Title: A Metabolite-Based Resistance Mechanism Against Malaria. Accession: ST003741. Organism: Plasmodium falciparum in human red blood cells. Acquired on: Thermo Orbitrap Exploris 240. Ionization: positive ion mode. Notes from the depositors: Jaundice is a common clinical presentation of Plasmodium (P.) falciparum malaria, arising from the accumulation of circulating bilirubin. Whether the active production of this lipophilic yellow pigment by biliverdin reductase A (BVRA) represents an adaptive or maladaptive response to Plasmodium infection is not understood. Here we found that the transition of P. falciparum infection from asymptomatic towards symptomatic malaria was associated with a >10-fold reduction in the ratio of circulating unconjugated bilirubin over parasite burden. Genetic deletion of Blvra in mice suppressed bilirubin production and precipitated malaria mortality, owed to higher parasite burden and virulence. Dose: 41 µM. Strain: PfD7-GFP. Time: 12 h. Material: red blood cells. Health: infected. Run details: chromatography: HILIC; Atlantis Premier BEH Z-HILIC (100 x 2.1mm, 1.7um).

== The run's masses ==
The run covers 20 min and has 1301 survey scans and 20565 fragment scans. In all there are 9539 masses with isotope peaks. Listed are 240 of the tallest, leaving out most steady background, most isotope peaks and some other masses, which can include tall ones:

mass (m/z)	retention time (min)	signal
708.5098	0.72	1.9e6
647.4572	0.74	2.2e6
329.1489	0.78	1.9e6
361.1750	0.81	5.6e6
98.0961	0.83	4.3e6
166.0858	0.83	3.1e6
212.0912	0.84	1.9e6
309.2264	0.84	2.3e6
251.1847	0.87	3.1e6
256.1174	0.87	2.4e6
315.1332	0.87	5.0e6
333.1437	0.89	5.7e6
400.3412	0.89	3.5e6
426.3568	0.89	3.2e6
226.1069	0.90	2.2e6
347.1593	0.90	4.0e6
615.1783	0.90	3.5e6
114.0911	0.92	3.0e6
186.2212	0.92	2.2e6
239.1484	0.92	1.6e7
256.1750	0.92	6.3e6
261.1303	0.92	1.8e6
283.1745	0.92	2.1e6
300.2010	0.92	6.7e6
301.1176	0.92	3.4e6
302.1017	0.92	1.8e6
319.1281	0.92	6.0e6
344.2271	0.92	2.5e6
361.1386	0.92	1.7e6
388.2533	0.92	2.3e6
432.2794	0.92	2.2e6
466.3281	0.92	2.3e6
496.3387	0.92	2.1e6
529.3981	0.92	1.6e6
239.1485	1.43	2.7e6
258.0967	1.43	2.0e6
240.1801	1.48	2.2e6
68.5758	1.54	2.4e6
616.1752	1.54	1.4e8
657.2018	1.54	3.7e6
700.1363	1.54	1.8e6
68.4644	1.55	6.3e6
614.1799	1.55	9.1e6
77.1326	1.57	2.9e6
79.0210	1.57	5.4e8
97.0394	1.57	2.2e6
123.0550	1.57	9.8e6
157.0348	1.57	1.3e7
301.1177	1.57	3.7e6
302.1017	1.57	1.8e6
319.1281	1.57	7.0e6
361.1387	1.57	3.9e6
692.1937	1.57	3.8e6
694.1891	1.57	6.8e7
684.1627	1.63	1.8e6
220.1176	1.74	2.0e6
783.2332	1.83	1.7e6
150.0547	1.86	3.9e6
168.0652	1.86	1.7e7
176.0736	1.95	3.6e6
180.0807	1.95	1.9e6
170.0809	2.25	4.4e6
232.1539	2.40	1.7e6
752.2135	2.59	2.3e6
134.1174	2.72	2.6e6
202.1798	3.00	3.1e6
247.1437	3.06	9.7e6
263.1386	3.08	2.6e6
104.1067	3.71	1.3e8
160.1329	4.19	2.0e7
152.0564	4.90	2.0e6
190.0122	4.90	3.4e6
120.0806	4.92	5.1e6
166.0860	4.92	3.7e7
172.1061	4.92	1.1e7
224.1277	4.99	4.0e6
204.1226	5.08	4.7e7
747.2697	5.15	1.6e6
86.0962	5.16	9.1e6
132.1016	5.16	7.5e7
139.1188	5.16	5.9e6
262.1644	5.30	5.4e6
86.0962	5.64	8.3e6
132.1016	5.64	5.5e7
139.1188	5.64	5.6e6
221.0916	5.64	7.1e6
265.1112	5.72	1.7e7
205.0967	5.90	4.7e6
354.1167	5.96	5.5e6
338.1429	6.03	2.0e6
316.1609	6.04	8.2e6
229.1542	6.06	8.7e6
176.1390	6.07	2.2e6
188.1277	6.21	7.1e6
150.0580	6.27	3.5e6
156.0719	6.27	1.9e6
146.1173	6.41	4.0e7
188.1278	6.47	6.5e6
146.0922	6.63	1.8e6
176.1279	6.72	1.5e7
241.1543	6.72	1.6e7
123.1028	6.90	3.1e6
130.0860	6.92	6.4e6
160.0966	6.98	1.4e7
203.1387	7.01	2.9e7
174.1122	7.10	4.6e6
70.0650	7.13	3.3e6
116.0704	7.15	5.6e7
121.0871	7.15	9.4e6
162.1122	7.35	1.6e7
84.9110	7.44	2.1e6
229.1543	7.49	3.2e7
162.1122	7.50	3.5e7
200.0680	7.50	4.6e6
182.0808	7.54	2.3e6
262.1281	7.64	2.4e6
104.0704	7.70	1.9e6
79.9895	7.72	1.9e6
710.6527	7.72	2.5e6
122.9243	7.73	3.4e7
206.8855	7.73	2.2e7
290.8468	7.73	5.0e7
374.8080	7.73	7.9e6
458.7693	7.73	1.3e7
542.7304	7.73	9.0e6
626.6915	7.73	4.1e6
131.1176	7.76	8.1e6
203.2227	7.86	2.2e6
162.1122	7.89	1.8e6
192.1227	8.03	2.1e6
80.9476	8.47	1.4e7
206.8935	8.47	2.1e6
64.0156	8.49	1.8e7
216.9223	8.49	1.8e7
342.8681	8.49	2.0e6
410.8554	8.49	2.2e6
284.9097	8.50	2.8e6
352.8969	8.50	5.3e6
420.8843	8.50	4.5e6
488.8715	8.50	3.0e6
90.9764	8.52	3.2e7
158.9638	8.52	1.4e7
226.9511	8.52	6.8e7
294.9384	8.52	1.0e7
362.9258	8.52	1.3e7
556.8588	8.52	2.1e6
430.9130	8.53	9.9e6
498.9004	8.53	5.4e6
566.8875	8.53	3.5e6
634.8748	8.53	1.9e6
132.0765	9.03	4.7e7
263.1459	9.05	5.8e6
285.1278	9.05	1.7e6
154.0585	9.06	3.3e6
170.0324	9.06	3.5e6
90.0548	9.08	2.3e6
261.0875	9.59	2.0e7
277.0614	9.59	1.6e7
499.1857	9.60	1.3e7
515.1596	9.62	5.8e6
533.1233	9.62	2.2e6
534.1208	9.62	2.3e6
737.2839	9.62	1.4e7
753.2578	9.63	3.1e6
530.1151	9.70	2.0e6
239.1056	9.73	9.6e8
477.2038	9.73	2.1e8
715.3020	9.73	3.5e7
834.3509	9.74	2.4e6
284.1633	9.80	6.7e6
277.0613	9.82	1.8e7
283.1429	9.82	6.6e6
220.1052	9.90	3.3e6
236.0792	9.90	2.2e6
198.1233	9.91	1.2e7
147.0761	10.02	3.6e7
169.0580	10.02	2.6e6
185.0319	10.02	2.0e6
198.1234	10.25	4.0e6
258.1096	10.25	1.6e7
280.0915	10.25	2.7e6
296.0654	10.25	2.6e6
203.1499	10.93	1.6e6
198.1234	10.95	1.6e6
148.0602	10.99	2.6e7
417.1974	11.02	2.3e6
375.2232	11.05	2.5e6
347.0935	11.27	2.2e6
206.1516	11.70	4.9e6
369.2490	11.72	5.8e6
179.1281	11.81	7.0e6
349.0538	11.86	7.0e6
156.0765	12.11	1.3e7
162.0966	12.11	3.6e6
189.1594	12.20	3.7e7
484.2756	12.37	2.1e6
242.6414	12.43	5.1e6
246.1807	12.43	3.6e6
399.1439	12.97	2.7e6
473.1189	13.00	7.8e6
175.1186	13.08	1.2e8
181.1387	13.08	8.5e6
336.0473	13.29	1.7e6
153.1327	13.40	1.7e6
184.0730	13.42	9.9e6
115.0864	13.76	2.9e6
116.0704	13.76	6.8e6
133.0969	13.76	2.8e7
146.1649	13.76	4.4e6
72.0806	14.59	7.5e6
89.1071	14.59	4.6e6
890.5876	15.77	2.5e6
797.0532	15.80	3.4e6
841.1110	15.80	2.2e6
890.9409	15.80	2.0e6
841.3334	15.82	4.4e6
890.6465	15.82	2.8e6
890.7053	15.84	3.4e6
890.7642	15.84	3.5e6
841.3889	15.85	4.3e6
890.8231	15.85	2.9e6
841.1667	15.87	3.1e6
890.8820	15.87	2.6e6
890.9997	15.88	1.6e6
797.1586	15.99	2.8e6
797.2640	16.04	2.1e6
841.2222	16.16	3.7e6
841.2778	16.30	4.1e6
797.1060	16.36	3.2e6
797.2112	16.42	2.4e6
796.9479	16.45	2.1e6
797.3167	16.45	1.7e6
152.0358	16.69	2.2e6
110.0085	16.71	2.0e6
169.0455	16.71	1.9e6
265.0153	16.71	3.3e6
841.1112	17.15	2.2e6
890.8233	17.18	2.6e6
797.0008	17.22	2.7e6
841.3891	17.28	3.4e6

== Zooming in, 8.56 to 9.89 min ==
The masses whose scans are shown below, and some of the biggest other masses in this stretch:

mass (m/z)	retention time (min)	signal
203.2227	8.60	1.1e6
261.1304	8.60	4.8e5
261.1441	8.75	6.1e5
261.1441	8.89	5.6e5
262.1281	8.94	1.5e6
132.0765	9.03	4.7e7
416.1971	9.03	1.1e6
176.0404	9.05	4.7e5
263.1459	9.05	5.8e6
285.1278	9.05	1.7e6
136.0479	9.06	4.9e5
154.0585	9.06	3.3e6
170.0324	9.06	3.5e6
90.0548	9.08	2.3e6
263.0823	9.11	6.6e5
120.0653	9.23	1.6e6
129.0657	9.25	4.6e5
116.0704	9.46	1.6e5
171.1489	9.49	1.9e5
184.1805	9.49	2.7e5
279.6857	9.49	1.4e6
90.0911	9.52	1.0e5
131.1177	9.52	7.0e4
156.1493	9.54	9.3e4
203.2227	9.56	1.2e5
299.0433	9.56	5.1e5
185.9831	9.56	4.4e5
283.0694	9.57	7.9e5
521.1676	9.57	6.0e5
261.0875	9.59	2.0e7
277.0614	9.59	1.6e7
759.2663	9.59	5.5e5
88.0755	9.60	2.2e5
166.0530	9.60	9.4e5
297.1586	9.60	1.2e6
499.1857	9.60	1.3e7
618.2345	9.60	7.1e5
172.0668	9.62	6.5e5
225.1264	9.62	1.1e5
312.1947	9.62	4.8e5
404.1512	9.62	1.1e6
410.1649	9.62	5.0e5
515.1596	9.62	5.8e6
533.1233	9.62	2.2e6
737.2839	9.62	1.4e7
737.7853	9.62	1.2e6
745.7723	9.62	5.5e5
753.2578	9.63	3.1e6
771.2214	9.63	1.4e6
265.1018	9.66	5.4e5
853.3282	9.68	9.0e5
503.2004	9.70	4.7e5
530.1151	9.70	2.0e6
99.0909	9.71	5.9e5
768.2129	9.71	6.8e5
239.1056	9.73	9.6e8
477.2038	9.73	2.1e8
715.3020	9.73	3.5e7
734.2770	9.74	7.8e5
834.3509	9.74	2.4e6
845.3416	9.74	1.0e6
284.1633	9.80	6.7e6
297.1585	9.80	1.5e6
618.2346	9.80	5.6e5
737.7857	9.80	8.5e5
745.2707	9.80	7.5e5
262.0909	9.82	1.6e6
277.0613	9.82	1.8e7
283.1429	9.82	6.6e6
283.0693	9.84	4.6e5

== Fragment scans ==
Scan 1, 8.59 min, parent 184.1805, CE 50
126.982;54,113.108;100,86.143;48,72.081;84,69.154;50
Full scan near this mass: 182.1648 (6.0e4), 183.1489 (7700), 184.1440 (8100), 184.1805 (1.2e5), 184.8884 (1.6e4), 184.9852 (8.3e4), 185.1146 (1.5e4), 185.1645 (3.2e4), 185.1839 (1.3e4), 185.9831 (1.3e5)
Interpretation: Likely formula C10H21N3 ([M+H]+, ion C10H22N3+). Estimated probability 0.72.
Peak formulas, by exact mass:
  113.108 C6H13N2+ loss of C4H9N
  72.081 C4H10N+

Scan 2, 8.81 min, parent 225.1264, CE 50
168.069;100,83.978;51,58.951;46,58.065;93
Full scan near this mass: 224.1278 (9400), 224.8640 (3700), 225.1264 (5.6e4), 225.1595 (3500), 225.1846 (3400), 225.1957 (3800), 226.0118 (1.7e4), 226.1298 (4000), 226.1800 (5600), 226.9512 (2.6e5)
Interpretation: Best ion formula, uncertain: C8H21N2O3S+. Estimated probability 0.70.
Peak formulas, by exact mass:
  168.069 C5H14NO3S+ loss of C3H7N
  58.065 C3H8N+

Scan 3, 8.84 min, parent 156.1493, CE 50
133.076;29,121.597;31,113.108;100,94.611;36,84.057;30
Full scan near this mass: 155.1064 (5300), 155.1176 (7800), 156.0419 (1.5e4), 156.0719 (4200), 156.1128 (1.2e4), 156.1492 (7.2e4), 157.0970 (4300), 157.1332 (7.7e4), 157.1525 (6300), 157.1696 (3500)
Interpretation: Ion formula C8H18N3+; adduct and structure open. Some main peaks are unassigned, so the spectrum may be mixed.

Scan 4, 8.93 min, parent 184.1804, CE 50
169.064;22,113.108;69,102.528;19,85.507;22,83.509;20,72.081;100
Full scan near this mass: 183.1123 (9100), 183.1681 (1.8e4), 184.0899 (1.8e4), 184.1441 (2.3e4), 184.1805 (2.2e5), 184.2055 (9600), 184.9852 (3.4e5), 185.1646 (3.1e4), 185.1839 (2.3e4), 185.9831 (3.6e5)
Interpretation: Likely formula C10H21N3 ([M+H]+, ion C10H22N3+). Estimated probability 0.78.
Peak formulas, by exact mass:
  113.108 C6H13N2+ loss of C4H9N
  72.081 C4H10N+

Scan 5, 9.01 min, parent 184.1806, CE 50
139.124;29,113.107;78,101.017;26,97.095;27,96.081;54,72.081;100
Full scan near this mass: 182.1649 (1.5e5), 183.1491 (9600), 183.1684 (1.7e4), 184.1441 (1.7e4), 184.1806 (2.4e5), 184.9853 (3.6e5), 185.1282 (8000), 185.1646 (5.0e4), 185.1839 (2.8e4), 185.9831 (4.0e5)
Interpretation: Ion formula C10H22N3+; adduct and structure open. Estimated probability 1.00.
Peak formulas, by exact mass:
  139.124 C8H15N2+ loss of C2H7N
  113.107 C6H13N2+ loss of C4H9N
  96.081 C6H10N+ loss of C4H12N2
  72.081 C4H10N+

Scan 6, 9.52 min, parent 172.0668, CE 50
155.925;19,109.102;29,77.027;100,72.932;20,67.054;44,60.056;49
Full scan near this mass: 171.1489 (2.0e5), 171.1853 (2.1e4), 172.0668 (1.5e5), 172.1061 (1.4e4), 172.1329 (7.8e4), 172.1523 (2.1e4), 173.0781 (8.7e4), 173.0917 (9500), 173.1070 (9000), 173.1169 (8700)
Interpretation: Low-mass fragments fit 109.102 C8H13+.

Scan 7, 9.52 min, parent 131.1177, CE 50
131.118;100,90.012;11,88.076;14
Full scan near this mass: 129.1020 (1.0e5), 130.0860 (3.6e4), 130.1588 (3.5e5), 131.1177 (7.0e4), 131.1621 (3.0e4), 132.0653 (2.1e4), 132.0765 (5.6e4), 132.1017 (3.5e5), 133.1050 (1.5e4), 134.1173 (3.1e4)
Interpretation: Likely formula C6H14N2O ([M+H]+, ion C6H15N2O+). This scan alone may not settle the call. Estimated probability 0.82.
Peak formulas, by exact mass:
  131.118 precursor
  88.076 C4H10NO+ loss of C2H5N
Possible structures for C6H14N2O [M+H]+ (probability):
  1-Piperazineethanol, OCCN1CCNCC1 (23%)
  something else (77%)

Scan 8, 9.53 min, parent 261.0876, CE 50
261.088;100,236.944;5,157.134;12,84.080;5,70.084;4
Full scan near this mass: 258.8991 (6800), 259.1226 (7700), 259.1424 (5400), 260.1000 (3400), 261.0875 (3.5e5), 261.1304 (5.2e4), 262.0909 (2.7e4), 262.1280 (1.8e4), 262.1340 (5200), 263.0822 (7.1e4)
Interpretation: [M+Na]+ of C8H18N2O4S; a weak lead is 4-(2-Hydroxyethyl)-1-piperazineethanesulfonic acid, O=S(=O)(O)CCN1CCN(CCO)CC1 or something close to it. Estimated probability 0.53.
Peak formulas, by exact mass:
  261.088 precursor
  157.134 C8H17N2O+
  84.080 C5H10N+
Possible structures for C8H18N2O4S [M+Na]+ (probability):
  4-(2-Hydroxyethyl)-1-piperazineethanesulfonic acid, O=S(=O)(O)CCN1CCN(CCO)CC1 (48%)
  something else (52%)

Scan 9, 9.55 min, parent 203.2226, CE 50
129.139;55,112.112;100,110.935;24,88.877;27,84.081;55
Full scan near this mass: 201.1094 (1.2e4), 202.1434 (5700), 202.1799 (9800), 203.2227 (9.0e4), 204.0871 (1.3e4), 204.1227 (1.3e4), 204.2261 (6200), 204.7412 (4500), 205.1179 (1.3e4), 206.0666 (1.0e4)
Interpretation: Likely formula C10H26N4 ([M+H]+, ion C10H27N4+). Some main peaks are unassigned, so the spectrum may be mixed.

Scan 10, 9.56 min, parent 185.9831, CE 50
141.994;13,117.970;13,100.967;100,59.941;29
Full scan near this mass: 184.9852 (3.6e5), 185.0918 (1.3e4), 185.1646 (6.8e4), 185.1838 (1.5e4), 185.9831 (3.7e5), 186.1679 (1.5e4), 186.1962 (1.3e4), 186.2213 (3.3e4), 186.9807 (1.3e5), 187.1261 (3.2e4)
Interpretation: Likely inorganic or metal-containing ion. Estimated probability 0.80.

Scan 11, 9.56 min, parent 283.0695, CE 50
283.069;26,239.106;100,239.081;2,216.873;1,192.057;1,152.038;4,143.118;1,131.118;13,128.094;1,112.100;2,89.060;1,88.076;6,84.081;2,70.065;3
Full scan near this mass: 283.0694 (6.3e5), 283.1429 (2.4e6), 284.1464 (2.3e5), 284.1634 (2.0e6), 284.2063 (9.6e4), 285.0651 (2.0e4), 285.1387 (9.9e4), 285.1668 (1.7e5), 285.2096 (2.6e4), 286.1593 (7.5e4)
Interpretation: Appears at about the same time as scan 8, and the two masses fit one molecule, C8H18N2O4S, as [M+Na]+ there and [M+2Na-H]+ here. Going by this scan only: Low-mass fragments fit 131.118 C6H15N2O+, 88.076 C4H10NO+. The spectrum may be mixed.

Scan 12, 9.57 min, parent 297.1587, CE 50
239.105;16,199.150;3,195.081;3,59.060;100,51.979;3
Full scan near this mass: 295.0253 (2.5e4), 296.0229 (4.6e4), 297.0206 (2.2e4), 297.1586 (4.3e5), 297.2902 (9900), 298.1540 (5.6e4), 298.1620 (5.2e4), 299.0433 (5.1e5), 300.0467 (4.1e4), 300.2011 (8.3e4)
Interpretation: Best ion formula, uncertain: C18H21N2O2+. This scan alone may not settle the call. Estimated probability 0.72.
Peak formulas, by exact mass:
  59.060 C2H7N2+

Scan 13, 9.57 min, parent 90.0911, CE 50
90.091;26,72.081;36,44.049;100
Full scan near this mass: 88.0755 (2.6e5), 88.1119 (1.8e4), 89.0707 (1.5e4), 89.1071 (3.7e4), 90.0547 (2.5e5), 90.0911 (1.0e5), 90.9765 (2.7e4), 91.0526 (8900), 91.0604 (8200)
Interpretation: Likely formula C4H11NO ([M+H]+, ion C4H12NO+). Estimated probability 0.99.
Peak formulas, by exact mass:
  90.091 precursor
  72.081 C4H10N+ loss of H2O
  44.049 C2H6N+ loss of C2H6O
Possible structures for C4H11NO [M+H]+ (probability):
  Dimethylethanolamine, CN(C)CCO (40%)
  2-(ethylamino)ethanol, CCNCCO (12%)
  3-(methylamino)propan-1-ol, CNCCCO (4%)
  something else (44%)

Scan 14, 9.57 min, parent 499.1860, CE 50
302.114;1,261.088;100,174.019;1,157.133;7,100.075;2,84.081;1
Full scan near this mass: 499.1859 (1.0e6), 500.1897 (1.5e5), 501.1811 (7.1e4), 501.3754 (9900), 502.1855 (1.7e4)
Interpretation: Elutes with scan 8, and together they fit one molecule, C8H18N2O4S, as [M+Na]+ there and [2M+Na]+ here. The ion is then C16H36N4NaO8S2+.
Peak formulas, by exact mass:
  157.133 C8H17N2O+

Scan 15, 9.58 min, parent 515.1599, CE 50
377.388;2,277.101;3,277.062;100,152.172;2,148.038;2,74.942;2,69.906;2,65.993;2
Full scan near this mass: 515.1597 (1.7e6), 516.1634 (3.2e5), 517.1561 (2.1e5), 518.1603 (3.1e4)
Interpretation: Comes out with scan 8, and together they fit one molecule, C8H18N2O4S, as [M+Na]+ there and [2M+K]+ here. The ion is then C16H36KN4O8S2+.

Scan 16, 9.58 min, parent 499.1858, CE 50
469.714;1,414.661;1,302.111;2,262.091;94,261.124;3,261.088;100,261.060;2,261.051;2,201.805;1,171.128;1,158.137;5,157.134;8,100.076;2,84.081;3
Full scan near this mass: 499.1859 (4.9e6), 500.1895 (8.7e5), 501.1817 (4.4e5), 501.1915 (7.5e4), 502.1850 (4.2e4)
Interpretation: Elutes with scan 8, and the two masses fit one molecule, C8H18N2O4S, as [M+Na]+ there and [2M+Na]+ here. So this ion is probably C16H36N4NaO8S2+.
Peak formulas, by exact mass:
  262.091 C9H21NNaO2S2+
  157.134 C8H17N2O+

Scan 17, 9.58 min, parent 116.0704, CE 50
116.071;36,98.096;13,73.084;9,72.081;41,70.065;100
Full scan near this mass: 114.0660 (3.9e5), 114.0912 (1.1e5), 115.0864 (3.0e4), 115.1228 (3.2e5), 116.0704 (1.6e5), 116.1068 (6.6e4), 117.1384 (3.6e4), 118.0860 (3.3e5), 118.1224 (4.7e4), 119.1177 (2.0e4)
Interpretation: C5H9NO2, seen as [M+H]+; assigned to Proline, O=C(O)C1CCCN1. Estimated probability 0.95.
Peak formulas, by exact mass:
  116.071 precursor
  72.081 C4H10N+ loss of CO2
  70.065 C4H8N+ pyrrolinium (proline/pyrrolidine immonium)
Possible structures for C5H9NO2 [M+H]+ (probability):
  Proline, O=C(O)C1CCCN1 (95%)
  something else (5%)

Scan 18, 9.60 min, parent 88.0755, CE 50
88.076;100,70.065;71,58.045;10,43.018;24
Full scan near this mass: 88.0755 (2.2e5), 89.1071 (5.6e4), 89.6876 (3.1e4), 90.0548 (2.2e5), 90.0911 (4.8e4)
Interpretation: Ion formula C4H10NO+; adduct and structure open. Possibly formed in the source. Estimated probability 1.00.
Peak formulas, by exact mass:
  88.076 precursor
  70.065 C4H8N+ loss of H2O
  43.018 C2H3O+ loss of C2H7N

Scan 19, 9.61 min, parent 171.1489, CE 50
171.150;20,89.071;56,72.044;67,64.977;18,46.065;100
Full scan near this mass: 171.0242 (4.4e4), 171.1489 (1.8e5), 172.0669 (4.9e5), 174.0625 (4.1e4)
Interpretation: Likely formula C9H18N2O ([M+H]+, ion C9H19N2O+). Estimated probability 0.92. Likely class: Organic carbonic acids and derivatives.
Peak formulas, by exact mass:
  171.150 precursor
  89.071 C3H9N2O+ loss of C6H10
  72.044 C3H6NO+ loss of C6H13N
  46.065 C2H8N+
Possible structures for C9H18N2O [M+H]+ (probability):
  1-Cyclohexyl-3-ethylurea, CCNC(=O)NC1CCCCC1 (10%)
  3-Cyclohexyl-1,1-dimethylurea, CN(C)C(=O)NC1CCCCC1 (6%)
  something else (84%)

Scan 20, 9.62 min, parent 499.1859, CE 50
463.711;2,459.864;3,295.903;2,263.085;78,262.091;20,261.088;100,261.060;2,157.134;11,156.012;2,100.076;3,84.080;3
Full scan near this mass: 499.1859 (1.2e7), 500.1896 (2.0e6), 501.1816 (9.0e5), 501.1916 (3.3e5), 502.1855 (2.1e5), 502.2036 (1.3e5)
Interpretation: Elutes with scan 8, and together they fit one molecule, C8H18N2O4S, as [M+Na]+ there and [2M+Na]+ here. So this ion is probably C16H36N4NaO8S2+.
Peak formulas, by exact mass:
  157.134 C8H17N2O+

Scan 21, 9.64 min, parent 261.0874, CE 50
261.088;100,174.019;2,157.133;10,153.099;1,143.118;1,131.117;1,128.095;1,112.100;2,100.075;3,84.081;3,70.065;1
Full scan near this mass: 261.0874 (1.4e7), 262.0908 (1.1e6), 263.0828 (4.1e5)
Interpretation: C8H18N2O4S, seen as [M+Na]+; assigned to 4-(2-Hydroxyethyl)-1-piperazineethanesulfonic acid, O=S(=O)(O)CCN1CCN(CCO)CC1. Estimated probability 0.98. Likely class: Diazinanes.
Peak formulas, by exact mass:
  261.088 precursor
  174.019 C4H9NNaO3S+ loss of C4H9NO
  157.133 C8H17N2O+ (piece *CCN1CCN(CCO)CC1)
  143.118 C7H15N2O+ (piece *CN1CCN(CCO)CC1)
  131.117 C6H15N2O+ (piece *N1CCN(CCO)CC1)
  100.075 C5H10NO+
  84.081 C5H10N+
  70.065 C4H8N+
Possible structures for C8H18N2O4S [M+Na]+ (probability):
  4-(2-Hydroxyethyl)-1-piperazineethanesulfonic acid, O=S(=O)(O)CCN1CCN(CCO)CC1 (98%)
  something else (2%)

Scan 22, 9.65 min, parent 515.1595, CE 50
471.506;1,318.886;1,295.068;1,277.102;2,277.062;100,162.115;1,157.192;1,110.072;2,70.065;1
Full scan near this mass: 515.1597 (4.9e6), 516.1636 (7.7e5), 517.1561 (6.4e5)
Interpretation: Elutes with scan 21, and the two masses fit one molecule, C8H18N2O4S, as [M+Na]+ there and [2M+K]+ here. That would make the ion C16H36KN4O8S2+.

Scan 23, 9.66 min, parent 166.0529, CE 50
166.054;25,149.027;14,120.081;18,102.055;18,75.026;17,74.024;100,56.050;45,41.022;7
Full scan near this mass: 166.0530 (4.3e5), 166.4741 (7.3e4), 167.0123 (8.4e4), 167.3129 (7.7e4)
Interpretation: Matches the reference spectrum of Methionine sulfoxide. Formula C5H11NO3S, ion [M+H]+, structure CS(=O)CCC(N)C(=O)O.
Peak formulas, by exact mass:
  166.054 precursor
  149.027 C5H9O3S+ loss of NH3
  102.055 C4H8NO2+ (piece *CCC(N)C(=O)O)
  74.024 C2H4NO2+ loss of C3H8OS
  56.050 C3H6N+

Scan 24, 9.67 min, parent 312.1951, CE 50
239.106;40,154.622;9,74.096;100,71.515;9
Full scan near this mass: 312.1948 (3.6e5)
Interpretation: Best ion formula, uncertain: C20H26NO2+. This scan alone may not settle the call. Estimated probability 0.88.
Peak formulas, by exact mass:
  239.106 C16H15O2+ loss of C4H11N
  74.096 C4H12N+
Possible structures for C20H25NO2 [M+H]+ (probability):
  4-(diethylamino)-2,2-diphenylbutanoic acid, CCN(CC)CCC(C(=O)O)(c1ccccc1)c1ccccc1 (12%)
  something else (88%)

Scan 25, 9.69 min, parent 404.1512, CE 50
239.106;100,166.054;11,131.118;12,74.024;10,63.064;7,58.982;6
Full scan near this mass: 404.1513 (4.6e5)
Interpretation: Low-mass fragments fit 131.118 C6H15N2O+, 74.024 C2H4NO2+. Ranked ion formulas (unconfirmed): C23H23N3O2P+, score 0.16.

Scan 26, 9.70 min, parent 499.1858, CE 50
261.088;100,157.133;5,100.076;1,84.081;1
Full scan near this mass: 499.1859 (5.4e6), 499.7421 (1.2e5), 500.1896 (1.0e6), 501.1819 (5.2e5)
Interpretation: Appears at about the same time as scan 21, and the two masses fit one molecule, C8H18N2O4S, as [M+Na]+ there and [2M+Na]+ here. So this ion is probably C16H36N4NaO8S2+.
Peak formulas, by exact mass:
  157.133 C8H17N2O+

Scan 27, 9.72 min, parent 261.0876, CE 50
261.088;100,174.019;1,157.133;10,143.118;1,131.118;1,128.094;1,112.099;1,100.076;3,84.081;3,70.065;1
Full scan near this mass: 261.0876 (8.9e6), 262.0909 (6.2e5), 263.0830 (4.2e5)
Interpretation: C8H18N2O4S, seen as [M+Na]+; assigned to 4-(2-Hydroxyethyl)-1-piperazineethanesulfonic acid, O=S(=O)(O)CCN1CCN(CCO)CC1. Estimated probability 0.98. Likely class: Diazinanes.
Peak formulas, by exact mass:
  261.088 precursor
  174.019 C4H9NNaO3S+ loss of C4H9NO
  157.133 C8H17N2O+ (piece *CCN1CCN(CCO)CC1)
  143.118 C7H15N2O+ (piece *CN1CCN(CCO)CC1)
  131.118 C6H15N2O+ (piece *N1CCN(CCO)CC1)
  100.076 C5H10NO+
  84.081 C5H10N+
  70.065 C4H8N+
Possible structures for C8H18N2O4S [M+Na]+ (probability):
  4-(2-Hydroxyethyl)-1-piperazineethanesulfonic acid, O=S(=O)(O)CCN1CCN(CCO)CC1 (98%)
  something else (2%)

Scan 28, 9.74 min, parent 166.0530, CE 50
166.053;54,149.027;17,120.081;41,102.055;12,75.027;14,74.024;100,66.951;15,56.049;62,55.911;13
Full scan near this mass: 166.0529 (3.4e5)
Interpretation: [M+H]+ of C5H11NO3S, probably Methionine sulfoxide, C[S+]([O-])CCC(N)C(=O)O. Estimated probability 0.86. Likely class: Carboxylic acids and derivatives.
Peak formulas, by exact mass:
  166.053 precursor
  149.027 C5H9O3S+ loss of NH3
  102.055 C4H8NO2+ (piece *CCC(N)C(=O)O)
  74.024 C2H4NO2+ loss of C3H8OS
  56.049 C3H6N+
Possible structures for C5H11NO3S [M+H]+ (probability):
  Methionine sulfoxide, C[S+]([O-])CCC(N)C(=O)O (86%)
  something else (14%)

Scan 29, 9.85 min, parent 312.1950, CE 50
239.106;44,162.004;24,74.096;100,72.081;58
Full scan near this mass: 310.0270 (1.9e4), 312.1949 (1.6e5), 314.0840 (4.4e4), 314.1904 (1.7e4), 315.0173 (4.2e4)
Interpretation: Likely formula C20H25NO2 ([M+H]+, ion C20H26NO2+). This scan alone may not settle the call. Estimated probability 0.71.
Peak formulas, by exact mass:
  239.106 C16H15O2+ loss of C4H11N
  74.096 C4H12N+
  72.081 C4H10N+
Possible structures for C20H25NO2 [M+H]+ (probability):
  Adiphenine, CCN(CC)CCOC(=O)C(c1ccccc1)c1ccccc1 (39%)
  something else (61%)

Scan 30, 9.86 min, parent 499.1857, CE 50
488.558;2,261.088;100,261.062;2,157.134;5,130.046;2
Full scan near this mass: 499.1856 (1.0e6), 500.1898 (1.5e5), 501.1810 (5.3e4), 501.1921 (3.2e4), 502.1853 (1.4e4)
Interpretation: This mass peaks at the same time as that of scan 21, and together they fit one molecule, C8H18N2O4S, as [M+Na]+ there and [2M+Na]+ here. So this ion is probably C16H36N4NaO8S2+.
Peak formulas, by exact mass:
  157.134 C8H17N2O+

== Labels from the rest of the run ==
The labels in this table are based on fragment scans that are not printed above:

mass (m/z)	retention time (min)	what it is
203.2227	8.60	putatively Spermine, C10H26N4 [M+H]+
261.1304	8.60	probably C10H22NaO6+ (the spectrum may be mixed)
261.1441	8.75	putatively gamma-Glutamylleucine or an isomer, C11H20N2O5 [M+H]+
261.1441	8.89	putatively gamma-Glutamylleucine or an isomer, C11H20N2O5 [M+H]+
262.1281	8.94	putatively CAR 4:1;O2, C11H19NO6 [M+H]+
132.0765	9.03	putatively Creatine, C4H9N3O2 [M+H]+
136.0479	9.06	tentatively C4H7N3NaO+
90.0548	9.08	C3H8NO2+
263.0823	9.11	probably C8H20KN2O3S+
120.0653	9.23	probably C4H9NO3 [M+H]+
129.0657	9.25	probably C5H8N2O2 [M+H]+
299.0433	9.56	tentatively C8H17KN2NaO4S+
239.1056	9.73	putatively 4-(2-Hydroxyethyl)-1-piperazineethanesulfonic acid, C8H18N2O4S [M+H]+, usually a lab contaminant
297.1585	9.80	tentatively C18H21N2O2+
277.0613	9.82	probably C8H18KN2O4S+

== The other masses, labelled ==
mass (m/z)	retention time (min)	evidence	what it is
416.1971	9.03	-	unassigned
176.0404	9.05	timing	probably [M+2Na-H]+ of the molecule that gives 132.0765 (putatively Creatine)
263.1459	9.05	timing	probably [2M+H]+ of the molecule that gives 132.0765 (putatively Creatine)
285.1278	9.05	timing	probably [2M+Na]+ of the molecule that gives 132.0765 (putatively Creatine)
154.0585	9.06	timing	probably [M+Na]+ of the molecule that gives 132.0765 (putatively Creatine)
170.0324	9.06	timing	probably [M+K]+ of the molecule that gives 132.0765 (putatively Creatine)
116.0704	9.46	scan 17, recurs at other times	Proline, C5H9NO2 [M+H]+ (perhaps background, or a peak's tail)
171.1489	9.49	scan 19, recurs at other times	probably C9H18N2O [M+H]+ (perhaps background, or a peak's tail)
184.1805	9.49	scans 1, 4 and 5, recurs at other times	probably C10H21N3 [M+H]+ (perhaps background, or a peak's tail)
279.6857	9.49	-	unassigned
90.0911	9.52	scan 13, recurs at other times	probably C4H11NO [M+H]+ (perhaps background, or a peak's tail)
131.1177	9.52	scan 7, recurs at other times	probably C6H14N2O [M+H]+ (perhaps background, or a peak's tail)
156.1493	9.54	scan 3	probably C8H18N3+ (the spectrum may be mixed)
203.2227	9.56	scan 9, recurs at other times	probably C10H26N4 [M+H]+ (the spectrum may be mixed) (perhaps background, or a peak's tail)
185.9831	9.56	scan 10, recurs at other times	probably an inorganic or metal-containing ion (perhaps background, or a peak's tail)
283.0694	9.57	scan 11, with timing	probably [M+2Na-H]+ of the molecule that gives 261.0875 (C8H18N2O4S), usually a lab contaminant
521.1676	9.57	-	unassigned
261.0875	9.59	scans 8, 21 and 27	4-(2-Hydroxyethyl)-1-piperazineethanesulfonic acid, C8H18N2O4S [M+Na]+, usually a lab contaminant
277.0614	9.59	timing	probably [M+K]+ of the molecule that gives 261.0875 (C8H18N2O4S), usually a lab contaminant
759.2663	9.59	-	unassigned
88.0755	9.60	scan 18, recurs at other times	C4H10NO+ (perhaps background, or a peak's tail)
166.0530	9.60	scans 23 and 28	putatively Methionine sulfoxide, C5H11NO3S [M+H]+
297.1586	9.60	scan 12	tentatively C18H21N2O2+
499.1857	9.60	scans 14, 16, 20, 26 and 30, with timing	probably [2M+Na]+ of the molecule that gives 261.0875 (C8H18N2O4S), usually a lab contaminant
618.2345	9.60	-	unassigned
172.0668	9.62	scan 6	unassigned
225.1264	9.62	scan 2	tentatively C8H21N2O3S+
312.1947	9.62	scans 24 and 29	probably C20H25NO2 [M+H]+
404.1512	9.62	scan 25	unassigned
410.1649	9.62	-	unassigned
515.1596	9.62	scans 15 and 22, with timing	probably [2M+K]+ of the molecule that gives 261.0875 (C8H18N2O4S), usually a lab contaminant
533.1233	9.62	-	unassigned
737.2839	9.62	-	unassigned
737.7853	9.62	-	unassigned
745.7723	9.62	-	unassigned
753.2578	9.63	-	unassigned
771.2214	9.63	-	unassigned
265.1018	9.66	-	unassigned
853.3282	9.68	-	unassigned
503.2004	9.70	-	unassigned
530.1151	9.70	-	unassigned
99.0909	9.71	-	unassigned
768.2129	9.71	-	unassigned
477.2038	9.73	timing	probably [2M+H]+ of the molecule that gives 239.1056 (C8H18N2O4S), usually a lab contaminant
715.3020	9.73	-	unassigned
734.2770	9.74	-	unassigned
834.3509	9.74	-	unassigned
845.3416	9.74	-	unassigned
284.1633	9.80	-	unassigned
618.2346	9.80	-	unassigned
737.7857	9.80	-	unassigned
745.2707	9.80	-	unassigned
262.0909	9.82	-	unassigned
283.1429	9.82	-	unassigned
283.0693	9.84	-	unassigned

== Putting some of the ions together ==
- At 9.03 min, 6 masses probably come from one molecule, putatively Creatine (C4H9N3O2): 132.0765 [M+H]+, 154.0585 [M+Na]+, 170.0324 [M+K]+, 176.0404 [M+2Na-H]+, 263.1459 [2M+H]+ and 285.1278 [2M+Na]+.
- At 9.59 min, 5 masses probably come from one molecule, 4-(2-Hydroxyethyl)-1-piperazineethanesulfonic acid (C8H18N2O4S), usually a lab contaminant: 261.0875 [M+Na]+, 277.0614 [M+K]+, 283.0694 [M+2Na-H]+, 499.1857 [2M+Na]+ and 515.1596 [2M+K]+.
- At 9.73 min, 2 masses probably come from one molecule, putatively 4-(2-Hydroxyethyl)-1-piperazineethanesulfonic acid (C8H18N2O4S), usually a lab contaminant: 239.1056 [M+H]+ and 477.2038 [2M+H]+.